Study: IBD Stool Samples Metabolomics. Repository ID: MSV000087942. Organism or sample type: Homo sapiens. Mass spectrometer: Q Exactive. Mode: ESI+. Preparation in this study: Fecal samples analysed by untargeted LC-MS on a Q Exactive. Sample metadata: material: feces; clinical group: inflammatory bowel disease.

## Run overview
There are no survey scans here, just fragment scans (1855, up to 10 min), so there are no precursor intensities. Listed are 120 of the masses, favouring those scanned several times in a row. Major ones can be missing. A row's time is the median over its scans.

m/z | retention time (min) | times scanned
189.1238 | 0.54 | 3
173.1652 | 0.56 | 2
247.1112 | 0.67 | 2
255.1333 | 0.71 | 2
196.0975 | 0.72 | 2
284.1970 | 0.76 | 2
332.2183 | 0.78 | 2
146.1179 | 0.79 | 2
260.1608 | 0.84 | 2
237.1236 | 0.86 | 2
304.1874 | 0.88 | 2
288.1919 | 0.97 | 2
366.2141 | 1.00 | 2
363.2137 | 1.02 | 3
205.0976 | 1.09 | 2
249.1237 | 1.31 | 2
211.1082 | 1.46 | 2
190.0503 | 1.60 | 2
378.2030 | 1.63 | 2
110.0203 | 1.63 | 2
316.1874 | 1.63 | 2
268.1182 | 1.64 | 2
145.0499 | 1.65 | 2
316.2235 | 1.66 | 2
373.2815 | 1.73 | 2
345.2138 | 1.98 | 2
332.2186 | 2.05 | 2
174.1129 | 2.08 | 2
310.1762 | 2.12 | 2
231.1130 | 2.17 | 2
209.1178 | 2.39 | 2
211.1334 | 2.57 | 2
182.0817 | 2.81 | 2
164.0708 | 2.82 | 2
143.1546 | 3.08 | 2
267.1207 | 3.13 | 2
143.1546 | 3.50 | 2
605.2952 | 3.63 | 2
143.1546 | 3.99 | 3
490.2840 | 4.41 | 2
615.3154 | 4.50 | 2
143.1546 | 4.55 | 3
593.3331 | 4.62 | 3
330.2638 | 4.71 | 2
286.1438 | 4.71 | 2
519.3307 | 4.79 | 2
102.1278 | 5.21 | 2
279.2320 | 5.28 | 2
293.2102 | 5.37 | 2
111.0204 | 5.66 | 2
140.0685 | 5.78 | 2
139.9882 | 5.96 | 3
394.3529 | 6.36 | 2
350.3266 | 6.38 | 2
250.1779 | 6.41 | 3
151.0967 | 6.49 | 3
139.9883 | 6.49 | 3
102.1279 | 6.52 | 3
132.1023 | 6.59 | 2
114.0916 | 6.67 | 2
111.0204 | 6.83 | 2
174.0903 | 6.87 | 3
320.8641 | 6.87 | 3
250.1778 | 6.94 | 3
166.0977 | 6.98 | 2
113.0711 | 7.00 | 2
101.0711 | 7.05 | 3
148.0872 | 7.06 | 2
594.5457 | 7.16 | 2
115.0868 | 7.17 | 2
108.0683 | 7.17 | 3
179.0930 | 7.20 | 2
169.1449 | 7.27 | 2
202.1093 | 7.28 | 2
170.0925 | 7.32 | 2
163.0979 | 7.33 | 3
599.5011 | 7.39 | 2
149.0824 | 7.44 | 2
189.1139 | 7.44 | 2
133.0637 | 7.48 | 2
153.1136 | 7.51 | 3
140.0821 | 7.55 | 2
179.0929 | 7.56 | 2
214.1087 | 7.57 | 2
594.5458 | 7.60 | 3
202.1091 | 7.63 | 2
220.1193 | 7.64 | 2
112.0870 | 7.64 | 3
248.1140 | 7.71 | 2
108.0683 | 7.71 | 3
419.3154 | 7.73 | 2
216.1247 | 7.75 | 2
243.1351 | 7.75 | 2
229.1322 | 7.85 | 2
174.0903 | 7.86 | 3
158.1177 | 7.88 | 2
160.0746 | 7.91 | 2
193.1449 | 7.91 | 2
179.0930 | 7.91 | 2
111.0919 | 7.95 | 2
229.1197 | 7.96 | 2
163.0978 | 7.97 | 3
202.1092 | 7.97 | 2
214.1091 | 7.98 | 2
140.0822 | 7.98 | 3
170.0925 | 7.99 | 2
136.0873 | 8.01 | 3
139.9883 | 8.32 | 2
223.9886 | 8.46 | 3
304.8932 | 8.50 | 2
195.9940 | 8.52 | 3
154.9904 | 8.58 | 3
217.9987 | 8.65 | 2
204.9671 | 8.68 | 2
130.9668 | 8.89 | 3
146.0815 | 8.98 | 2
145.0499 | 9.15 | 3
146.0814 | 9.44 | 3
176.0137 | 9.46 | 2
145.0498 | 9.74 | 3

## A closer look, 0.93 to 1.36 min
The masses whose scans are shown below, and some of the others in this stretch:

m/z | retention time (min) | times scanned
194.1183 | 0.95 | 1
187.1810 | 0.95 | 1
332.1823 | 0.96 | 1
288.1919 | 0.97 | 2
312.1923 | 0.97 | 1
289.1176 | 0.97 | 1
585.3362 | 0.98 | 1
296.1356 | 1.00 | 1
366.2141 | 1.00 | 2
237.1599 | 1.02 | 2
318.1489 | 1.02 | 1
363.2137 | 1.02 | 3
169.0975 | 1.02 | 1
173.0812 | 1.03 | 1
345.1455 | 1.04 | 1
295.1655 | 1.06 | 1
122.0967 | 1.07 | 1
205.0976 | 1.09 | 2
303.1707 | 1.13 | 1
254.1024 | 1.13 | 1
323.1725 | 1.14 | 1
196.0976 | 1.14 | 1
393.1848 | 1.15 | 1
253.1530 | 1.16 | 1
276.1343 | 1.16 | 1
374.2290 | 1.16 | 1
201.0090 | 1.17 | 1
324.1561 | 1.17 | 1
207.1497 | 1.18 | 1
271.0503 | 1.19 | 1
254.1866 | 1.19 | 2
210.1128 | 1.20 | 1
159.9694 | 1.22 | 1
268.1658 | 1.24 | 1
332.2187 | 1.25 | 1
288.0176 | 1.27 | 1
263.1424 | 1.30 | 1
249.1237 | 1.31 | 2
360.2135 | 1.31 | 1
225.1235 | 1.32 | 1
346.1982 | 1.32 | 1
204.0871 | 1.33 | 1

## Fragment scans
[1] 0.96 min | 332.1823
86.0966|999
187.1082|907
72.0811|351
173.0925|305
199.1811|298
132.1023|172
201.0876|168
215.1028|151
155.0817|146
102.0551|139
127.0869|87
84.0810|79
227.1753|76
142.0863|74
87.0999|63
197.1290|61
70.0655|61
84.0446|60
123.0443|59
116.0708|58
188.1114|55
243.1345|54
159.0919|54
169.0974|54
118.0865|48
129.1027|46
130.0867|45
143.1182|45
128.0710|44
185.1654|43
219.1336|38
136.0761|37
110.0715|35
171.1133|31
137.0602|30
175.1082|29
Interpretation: Likely formula C14H25N3O6 ([M+H]+, ion C14H26N3O6+). Estimated probability 0.99.
Peak formulas, by exact mass:
- 243.1345 C11H19N2O4+ (C3H7NO2 lost)
- 227.1753 C12H23N2O2+
- 215.1028 C9H15N2O4+
- 201.0876 C8H13N2O4+
- 199.1811 C11H23N2O+
- 197.1290 C10H17N2O2+
- 187.1082 C8H15N2O3+
- 185.1654 C10H21N2O+
- 173.0925 C7H13N2O3+
- 169.0974 C8H13N2O2+
- 159.0919 C10H11N2+
- 155.0817 C7H11N2O2+
- 143.1182 C7H15N2O+
- 142.0863 C7H12NO2+
- 132.1023 C6H14NO2+
- 130.0867 C6H12NO2+
- 129.1027 C6H13N2O+
- 128.0710 C6H10NO2+
- 127.0869 C6H11N2O+
- 123.0443 C7H7O2+
- 118.0865 C5H12NO2+
- 116.0708 C5H10NO2+
- 102.0551 C4H8NO2+
- 86.0966 C5H12N+
- 84.0810 C5H10N+
- 84.0446 C4H6NO+
- 72.0811 C4H10N+
- 70.0655 C4H8N+
Candidates for C14H25N3O6 [M+H]+, with the chance of each:
- Asp-Val-Val, CC(C)C(NC(=O)C(NC(=O)C(N)CC(=O)O)C(C)C)C(=O)O (0.15)
- none of these (0.85)

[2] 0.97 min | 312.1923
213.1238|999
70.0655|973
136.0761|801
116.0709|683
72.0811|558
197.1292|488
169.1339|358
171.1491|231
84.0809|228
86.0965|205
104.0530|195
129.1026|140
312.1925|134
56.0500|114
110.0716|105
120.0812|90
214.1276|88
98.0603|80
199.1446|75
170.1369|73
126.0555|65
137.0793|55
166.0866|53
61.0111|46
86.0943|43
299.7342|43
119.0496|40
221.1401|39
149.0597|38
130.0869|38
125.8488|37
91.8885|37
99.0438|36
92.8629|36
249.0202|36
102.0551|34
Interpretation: C15H25N3O4, [M+H]+: Val-pro-pro or an isomer (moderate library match). CC(C)C(N)C(=O)N1CCCC1C(=O)N1CCCC1C(=O)O. Class: Polypeptides.
Peak formulas, by exact mass:
- 312.1925 C15H26N3O4+ (precursor)
- 213.1238 C10H17N2O3+ (C5H9NO lost)
- 197.1292 C10H17N2O2+
- 169.1339 C9H17N2O+
- 116.0709 C5H10NO2+
- 72.0811 C4H10N+
- 70.0655 C4H8N+

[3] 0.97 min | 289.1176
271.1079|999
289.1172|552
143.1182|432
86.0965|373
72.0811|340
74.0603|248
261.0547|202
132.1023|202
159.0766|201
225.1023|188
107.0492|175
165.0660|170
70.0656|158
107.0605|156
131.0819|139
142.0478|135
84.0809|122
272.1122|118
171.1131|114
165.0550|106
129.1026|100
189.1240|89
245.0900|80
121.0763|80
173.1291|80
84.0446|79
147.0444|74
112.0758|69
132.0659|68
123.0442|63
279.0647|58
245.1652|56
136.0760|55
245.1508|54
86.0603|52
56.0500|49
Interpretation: Losses from the precursor: H2O to 271.1079, CH2O2 + H2O to 225.1023. Candidate ion formulas, none certain: C15H17N2O4+ 0.79. Top candidate: [M+H]+ of C15H16N2O4. Assuming C15H17N2O4+: peaks explained: 271.1079 C15H15N2O3+, 225.1023 C14H13N2O+, 165.0660 C8H9N2O2+, 165.0550 C9H9O3+, 159.0766 C6H11N2O3+, 147.0444 C9H7O2+, 136.0760 C8H10NO+, 132.0659 C5H10NO3+, 131.0819 C5H11N2O2+, 123.0442 C7H7O2+, 121.0763 C7H9N2+, 112.0758 C6H10NO+, 107.0605 C6H7N2+, 107.0492 C7H7O+, 86.0965 C5H12N+, 86.0603 C4H8NO+, 84.0809 C5H10N+, 84.0446 C4H6NO+, 74.0603 C3H8NO+, 72.0811 C4H10N+, 70.0656 C4H8N+, 56.0500 C3H6N+.

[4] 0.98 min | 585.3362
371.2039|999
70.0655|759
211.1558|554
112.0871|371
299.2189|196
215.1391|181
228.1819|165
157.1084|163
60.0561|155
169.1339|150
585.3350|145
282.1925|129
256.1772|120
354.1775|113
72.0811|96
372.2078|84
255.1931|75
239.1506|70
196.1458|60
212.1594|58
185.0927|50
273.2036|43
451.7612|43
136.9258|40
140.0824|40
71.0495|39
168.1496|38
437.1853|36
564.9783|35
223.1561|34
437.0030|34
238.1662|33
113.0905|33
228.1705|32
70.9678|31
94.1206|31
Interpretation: Likely formula C25H44N8O8 ([M+H]+, ion C25H45N8O8+). Estimated probability 0.93. Likely class: Polypeptides.
Peak formulas, by exact mass:
- 585.3350 C25H45N8O8+ (precursor)
- 371.2039 C15H27N6O5+
- 354.1775 C15H24N5O5+
- 299.2189 C13H27N6O2+
- 273.2036 C11H25N6O2+
- 256.1772 C11H22N5O2+
- 255.1931 C11H23N6O+
- 239.1506 C11H19N4O2+
- 228.1819 C10H22N5O+
- 215.1391 C10H19N2O3+
- 211.1558 C10H19N4O+
- 185.0927 C8H13N2O3+
- 169.1339 C9H17N2O+
- 157.1084 C6H13N4O+
- 140.0824 C6H10N3O+
- 112.0871 C5H10N3+
- 72.0811 C4H10N+
- 70.0655 C4H8N+
Candidates for C25H44N8O8 [M+H]+, with the chance of each:
- CC(C)C(NC(=O)C1CCCN1C(=O)C(CC(=O)O)NC(=O)C(NC(=O)C(N)CCCNC(=N)N)C(C)C)C(=O)O (in silico) (0.16)
- none of these (0.84)

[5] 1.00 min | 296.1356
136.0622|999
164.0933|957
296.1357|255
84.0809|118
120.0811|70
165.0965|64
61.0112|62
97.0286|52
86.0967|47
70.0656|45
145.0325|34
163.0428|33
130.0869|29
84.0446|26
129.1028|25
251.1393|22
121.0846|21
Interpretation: [M+H]+ of C12H17N5O4; a weak lead is N6,N6-Dimethyladenosine, CN(C)c1ncnc2c1ncn2C1OC(CO)C(O)C1O or something close to it. Estimated probability 0.63. Likely class: Purine nucleosides.
Peak formulas, by exact mass:
- 296.1357 C12H18N5O4+ (precursor)
- 164.0933 C7H10N5+
- 136.0622 C5H6N5+
- 120.0811 C8H10N+
- 97.0286 C5H5O2+
- 86.0967 C5H12N+
- 84.0809 C5H10N+
- 70.0656 C4H8N+

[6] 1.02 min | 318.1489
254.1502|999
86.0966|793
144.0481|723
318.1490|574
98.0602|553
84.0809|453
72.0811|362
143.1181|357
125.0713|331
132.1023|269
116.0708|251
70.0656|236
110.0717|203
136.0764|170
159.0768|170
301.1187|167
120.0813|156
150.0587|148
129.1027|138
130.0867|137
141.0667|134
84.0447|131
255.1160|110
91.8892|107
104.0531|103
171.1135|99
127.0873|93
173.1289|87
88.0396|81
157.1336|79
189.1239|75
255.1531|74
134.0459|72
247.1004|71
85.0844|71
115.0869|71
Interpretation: Candidate ion formulas, none certain: C13H24N3O4S+ 0.58. Top candidate: [M+H]+ of C13H23N3O4S. Assuming C13H24N3O4S+: fragment formulas: 255.1160 C12H19N2O2S+, 254.1502 C12H20N3O3+, 247.1004 C11H19O4S+, 189.1239 C8H17N2O3+, 173.1289 C8H17N2O2+, 171.1135 C8H15N2O2+, 159.0768 C6H11N2O3+, 157.1336 C8H17N2O+, 150.0587 C5H12NO2S+, 144.0481 C6H10NOS+, 143.1181 C7H15N2O+, 141.0667 C6H9N2O2+, 136.0764 C8H10NO+, 134.0459 C4H8NO4+, 132.1023 C6H14NO2+, 130.0867 C6H12NO2+, 129.1027 C6H13N2O+, 127.0873 C6H11N2O+, 125.0713 C6H9N2O+, 120.0813 C8H10N+, 116.0708 C5H10NO2+, 115.0869 C5H11N2O+, 110.0717 C5H8N3+, 104.0531 C4H10NS+, 98.0602 C5H8NO+, 88.0396 C3H6NO2+, 86.0966 C5H12N+, 84.0809 C5H10N+, 84.0447 C4H6NO+, 72.0811 C4H10N+, 70.0656 C4H8N+.

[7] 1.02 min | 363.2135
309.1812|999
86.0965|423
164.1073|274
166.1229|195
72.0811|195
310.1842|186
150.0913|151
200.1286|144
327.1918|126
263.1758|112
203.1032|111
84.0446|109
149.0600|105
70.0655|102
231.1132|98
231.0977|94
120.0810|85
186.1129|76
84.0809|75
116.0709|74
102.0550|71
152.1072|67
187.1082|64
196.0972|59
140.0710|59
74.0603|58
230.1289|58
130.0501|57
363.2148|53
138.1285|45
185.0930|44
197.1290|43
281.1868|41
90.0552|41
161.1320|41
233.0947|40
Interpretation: Likely formula C16H30N2O7 ([M+H]+, ion C16H31N2O7+). A better scan would help confirm this. Estimated probability 0.71.
Peak formulas, by exact mass:
- 363.2148 C16H31N2O7+ (precursor)
- 327.1918 C16H27N2O5+ (2 H2O lost)
- 309.1812 C16H25N2O4+ (3 H2O lost)
- 281.1868 C15H25N2O3+
- 263.1758 C15H23N2O2+
- 231.1132 C13H15N2O2+
- 231.0977 C9H15N2O5+
- 203.1032 C8H15N2O4+
- 200.1286 C10H18NO3+
- 197.1290 C10H17N2O2+
- 196.0972 C10H14NO3+
- 187.1082 C8H15N2O3+
- 186.1129 C9H16NO3+
- 185.0930 C8H13N2O3+
- 166.1229 C10H16NO+
- 164.1073 C10H14NO+
- 161.1320 C12H17+
- 152.1072 C9H14NO+
- 150.0913 C9H12NO+
- 149.0600 C9H9O2+
- 140.0710 C7H10NO2+
- 138.1285 C9H16N+
- 130.0501 C5H8NO3+
- 120.0810 C8H10N+
- 116.0709 C5H10NO2+
- 102.0550 C4H8NO2+
- 90.0552 C3H8NO2+
- 86.0965 C5H12N+
- 84.0809 C5H10N+
- 84.0446 C4H6NO+
- 74.0603 C3H8NO+
- 72.0811 C4H10N+
- 70.0655 C4H8N+

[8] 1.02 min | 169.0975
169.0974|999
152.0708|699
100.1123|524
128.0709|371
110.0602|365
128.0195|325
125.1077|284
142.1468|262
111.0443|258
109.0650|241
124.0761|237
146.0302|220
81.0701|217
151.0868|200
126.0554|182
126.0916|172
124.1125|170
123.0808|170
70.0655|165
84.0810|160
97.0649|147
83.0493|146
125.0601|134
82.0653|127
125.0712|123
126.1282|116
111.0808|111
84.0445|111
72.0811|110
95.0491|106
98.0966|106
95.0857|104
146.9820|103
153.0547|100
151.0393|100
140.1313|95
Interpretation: The ion is C8H13N2O2+. Estimated probability 0.97.
Peak formulas, by exact mass:
- 169.0974 C8H13N2O2+ (precursor)
- 152.0708 C8H10NO2+ (NH3 lost)
- 151.0868 C8H11N2O+ (H2O lost)
- 128.0709 C6H10NO2+ (C2H3N lost)
- 126.0916 C7H12NO+ (HNCO lost)
- 126.0554 C6H8NO2+ (C2H5N lost)
- 125.1077 C7H13N2+ (CO2 lost)
- 125.0712 C6H9N2O+ (C2H4O lost)
- 125.0601 C7H9O2+ (CH4N2 lost)
- 124.0761 C7H10NO+ (CH3NO lost)
- 111.0808 C7H11O+ (CH2N2O lost)
- 111.0443 C6H7O2+ (C2H6N2 lost)
- 110.0602 C6H8NO+ (C2H5NO lost)
- 109.0650 C7H9O+ (CH4N2O lost)
- 98.0966 C6H12N+ (C2HNO2 lost)
- 97.0649 C6H9O+ (C2H4N2O lost)
- 95.0857 C7H11+ (CH2N2O2 lost)
- 95.0491 C6H7O+ (C2H6N2O lost)
- 84.0810 C5H10N+ (C3H3NO2 lost)
- 84.0445 C4H6NO+ (C4H7NO lost)
- 83.0493 C5H7O+ (C3H6N2O lost)
- 82.0653 C5H8N+ (C3H5NO2 lost)
- 81.0701 C6H9+ (C2H4N2O2 lost)
- 72.0811 C4H10N+ (C4H3NO2 lost)
- 70.0655 C4H8N+ (C4H5NO2 lost)

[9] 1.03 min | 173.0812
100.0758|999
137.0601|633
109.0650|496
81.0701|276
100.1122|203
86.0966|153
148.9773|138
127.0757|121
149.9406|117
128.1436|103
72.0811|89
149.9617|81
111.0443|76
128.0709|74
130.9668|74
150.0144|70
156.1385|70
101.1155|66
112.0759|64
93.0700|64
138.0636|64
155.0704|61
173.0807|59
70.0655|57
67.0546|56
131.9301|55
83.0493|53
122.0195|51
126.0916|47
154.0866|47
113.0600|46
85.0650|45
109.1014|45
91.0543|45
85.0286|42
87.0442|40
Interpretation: Losses from the precursor: 2 H2O to 137.0601, CH2O2 to 127.0757, CH2O2 + H2O to 109.0650. Small ions: 155.0704 C8H11O3+, 128.0709 C6H10NO2+, 127.0757 C7H11O2+, 112.0759 C6H10NO+, 111.0443 C6H7O2+, 109.0650 C7H9O+, 100.0758 C5H10NO+, 93.0700 C7H9+, 83.0493 C5H7O+, 81.0701 C6H9+, 70.0655 C4H8N+, 67.0546 C5H7+.

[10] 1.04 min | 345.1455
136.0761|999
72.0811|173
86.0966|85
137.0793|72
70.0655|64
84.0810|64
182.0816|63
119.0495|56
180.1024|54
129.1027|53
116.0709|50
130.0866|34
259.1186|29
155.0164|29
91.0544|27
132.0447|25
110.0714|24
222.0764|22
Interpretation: Formula C18H20N2O5, ion [M+H]+. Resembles Tyr-Tyr (NC(Cc1ccc(O)cc1)C(=O)NC(Cc1ccc(O)cc1)C(=O)O) but not peak for peak; possibly an isomer. Class: Organic acids and derivatives > Carboxylic acids and derivatives.
Peak formulas, by exact mass:
- 222.0764 C11H12NO4+
- 182.0816 C9H12NO3+
- 136.0761 C8H10NO+
- 119.0495 C8H7O+
- 91.0544 C7H7+

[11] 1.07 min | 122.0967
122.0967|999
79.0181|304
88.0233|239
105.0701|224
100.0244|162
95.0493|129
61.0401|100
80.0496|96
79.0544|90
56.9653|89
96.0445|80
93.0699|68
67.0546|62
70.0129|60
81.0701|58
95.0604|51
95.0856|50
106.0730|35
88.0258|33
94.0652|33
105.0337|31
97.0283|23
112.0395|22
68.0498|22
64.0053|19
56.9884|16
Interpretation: The ion is C8H12N+. A better scan would help confirm this.

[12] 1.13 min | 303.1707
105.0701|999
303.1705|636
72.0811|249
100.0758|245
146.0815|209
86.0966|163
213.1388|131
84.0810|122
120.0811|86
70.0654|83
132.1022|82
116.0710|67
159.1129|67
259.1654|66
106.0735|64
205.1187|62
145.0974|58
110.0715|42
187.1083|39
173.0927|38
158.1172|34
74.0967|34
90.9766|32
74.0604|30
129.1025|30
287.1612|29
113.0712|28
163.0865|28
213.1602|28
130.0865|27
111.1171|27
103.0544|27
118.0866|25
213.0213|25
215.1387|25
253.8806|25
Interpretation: Ion formula probably C17H23N2O3+. Estimated probability 0.70.
Peak formulas, by exact mass:
- 303.1705 C17H23N2O3+ (precursor)
- 213.1388 C14H17N2+ (C3H6O3 lost)
- 159.1129 C7H15N2O2+
- 146.0815 C6H12NO3+
- 145.0974 C6H13N2O2+
- 132.1022 C6H14NO2+
- 120.0811 C8H10N+
- 116.0710 C5H10NO2+
- 105.0701 C8H9+
- 100.0758 C5H10NO+
- 86.0966 C5H12N+
- 84.0810 C5H10N+
- 72.0811 C4H10N+
- 70.0654 C4H8N+

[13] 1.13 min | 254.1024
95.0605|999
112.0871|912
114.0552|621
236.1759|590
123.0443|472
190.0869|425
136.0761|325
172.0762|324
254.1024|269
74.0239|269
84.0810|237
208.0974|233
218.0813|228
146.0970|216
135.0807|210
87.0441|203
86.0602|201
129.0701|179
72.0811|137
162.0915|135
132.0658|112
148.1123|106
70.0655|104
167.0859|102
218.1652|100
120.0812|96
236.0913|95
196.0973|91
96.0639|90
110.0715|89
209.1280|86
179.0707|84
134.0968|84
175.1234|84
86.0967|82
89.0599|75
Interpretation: Likely formula C12H15NO5 ([M+H]+, ion C12H16NO5+). A better scan would help confirm this. Estimated probability 0.91.
Peak formulas, by exact mass:
- 254.1024 C12H16NO5+ (precursor)
- 236.0913 C12H14NO4+ (H2O lost)
- 218.0813 C12H12NO3+ (2 H2O lost)
- 208.0974 C11H14NO3+ (CH2O2 lost)
- 196.0973 C10H14NO3+ (C2H2O2 lost)
- 190.0869 C11H12NO2+ (CH2O2 + H2O lost)
- 179.0707 C10H11O3+ (C2H5NO2 lost)
- 172.0762 C11H10NO+
- 162.0915 C10H12NO+ (C2H4O4 lost)
- 148.1123 C10H14N+
- 146.0970 C10H12N+
- 136.0761 C8H10NO+
- 135.0807 C9H11O+
- 134.0968 C9H12N+
- 132.0658 C5H10NO3+
- 129.0701 C10H9+
- 123.0443 C7H7O2+
- 120.0812 C8H10N+
- 114.0552 C5H8NO2+
- 89.0599 C4H9O2+
- 87.0441 C4H7O2+
- 86.0967 C5H12N+
- 86.0602 C4H8NO+
- 84.0810 C5H10N+
- 74.0239 C2H4NO2+
- 72.0811 C4H10N+
- 70.0655 C4H8N+

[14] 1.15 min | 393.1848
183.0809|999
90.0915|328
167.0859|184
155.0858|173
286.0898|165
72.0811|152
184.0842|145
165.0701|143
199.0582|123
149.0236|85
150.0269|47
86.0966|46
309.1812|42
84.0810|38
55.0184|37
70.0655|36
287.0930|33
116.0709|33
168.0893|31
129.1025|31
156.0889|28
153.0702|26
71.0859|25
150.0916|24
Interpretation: Small ions: 155.0858 C12H11+, 90.0915 C4H12NO+, 72.0811 C4H10N+. Candidate ion formulas, none certain: C20H29N2O4S+ 0.38.

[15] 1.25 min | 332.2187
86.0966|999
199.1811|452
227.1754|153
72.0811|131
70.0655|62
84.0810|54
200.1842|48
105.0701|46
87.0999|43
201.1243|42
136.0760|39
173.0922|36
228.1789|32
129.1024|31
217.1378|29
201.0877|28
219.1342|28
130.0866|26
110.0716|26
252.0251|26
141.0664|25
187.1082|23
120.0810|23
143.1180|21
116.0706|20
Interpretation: [M+H]+ of C15H29N3O5; a weak lead is Leu-Ile-Ser, CCC(C)C(NC(=O)C(N)CC(C)C)C(=O)NC(CO)C(=O)O or something close to it. Estimated probability 0.51.
Peak formulas, by exact mass:
- 227.1754 C12H23N2O2+
- 201.1243 C9H17N2O3+
- 199.1811 C11H23N2O+
- 105.0701 C8H9+
- 86.0966 C5H12N+
- 84.0810 C5H10N+
- 72.0811 C4H10N+
- 70.0655 C4H8N+

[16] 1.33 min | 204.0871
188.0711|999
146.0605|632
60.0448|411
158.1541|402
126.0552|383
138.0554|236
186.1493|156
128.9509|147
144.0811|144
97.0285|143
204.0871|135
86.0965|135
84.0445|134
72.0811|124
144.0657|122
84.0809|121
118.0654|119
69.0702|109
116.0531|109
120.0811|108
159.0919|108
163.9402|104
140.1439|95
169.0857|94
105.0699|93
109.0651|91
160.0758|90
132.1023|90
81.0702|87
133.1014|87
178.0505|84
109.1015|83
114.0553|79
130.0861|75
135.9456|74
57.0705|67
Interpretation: Ion formula probably C8H14NO5+.

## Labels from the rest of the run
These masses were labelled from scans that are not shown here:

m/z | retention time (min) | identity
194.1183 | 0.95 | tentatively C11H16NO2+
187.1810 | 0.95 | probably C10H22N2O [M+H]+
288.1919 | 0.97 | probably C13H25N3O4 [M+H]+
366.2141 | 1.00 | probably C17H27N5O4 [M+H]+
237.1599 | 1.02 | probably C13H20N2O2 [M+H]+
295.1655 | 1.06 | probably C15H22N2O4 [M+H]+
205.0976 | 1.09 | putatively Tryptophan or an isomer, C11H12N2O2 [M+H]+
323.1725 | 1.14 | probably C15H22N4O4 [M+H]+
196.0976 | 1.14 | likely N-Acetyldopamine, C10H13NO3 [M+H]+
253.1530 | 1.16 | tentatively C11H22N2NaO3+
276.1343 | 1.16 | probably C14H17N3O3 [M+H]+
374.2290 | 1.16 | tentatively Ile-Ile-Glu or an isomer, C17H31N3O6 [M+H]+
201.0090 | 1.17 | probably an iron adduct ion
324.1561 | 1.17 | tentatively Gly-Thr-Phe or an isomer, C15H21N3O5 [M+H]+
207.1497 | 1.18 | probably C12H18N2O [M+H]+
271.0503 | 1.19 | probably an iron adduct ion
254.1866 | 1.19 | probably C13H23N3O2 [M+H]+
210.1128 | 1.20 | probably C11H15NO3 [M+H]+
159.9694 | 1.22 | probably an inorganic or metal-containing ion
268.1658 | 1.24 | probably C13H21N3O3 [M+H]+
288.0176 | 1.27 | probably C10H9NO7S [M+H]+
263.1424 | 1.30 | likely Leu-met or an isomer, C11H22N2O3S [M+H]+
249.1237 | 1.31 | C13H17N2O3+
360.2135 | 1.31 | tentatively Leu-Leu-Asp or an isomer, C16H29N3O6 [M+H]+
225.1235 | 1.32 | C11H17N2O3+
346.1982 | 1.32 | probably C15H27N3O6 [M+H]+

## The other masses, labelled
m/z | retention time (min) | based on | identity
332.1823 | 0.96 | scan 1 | probably C14H25N3O6 [M+H]+
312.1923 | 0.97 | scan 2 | tentatively Val-pro-pro or an isomer, C15H25N3O4 [M+H]+
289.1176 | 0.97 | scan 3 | no label
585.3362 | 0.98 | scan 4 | probably C25H44N8O8 [M+H]+
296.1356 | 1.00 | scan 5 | tentatively N6,N6-Dimethyladenosine or an isomer, C12H17N5O4 [M+H]+
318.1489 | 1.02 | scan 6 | no label
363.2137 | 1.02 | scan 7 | probably C16H30N2O7 [M+H]+
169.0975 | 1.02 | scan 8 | C8H13N2O2+
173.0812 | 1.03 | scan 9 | no label
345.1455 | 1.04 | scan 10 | tentatively Tyr-Tyr or an isomer, C18H20N2O5 [M+H]+
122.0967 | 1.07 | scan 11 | probably C8H12N+
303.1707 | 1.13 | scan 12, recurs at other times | tentatively C17H23N2O3+ (perhaps background, or a peak's tail)
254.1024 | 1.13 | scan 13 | probably C12H15NO5 [M+H]+
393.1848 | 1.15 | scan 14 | no label
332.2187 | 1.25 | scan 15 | tentatively Leu-Ile-Ser or an isomer, C15H29N3O5 [M+H]+
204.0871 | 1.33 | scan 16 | tentatively C8H14NO5+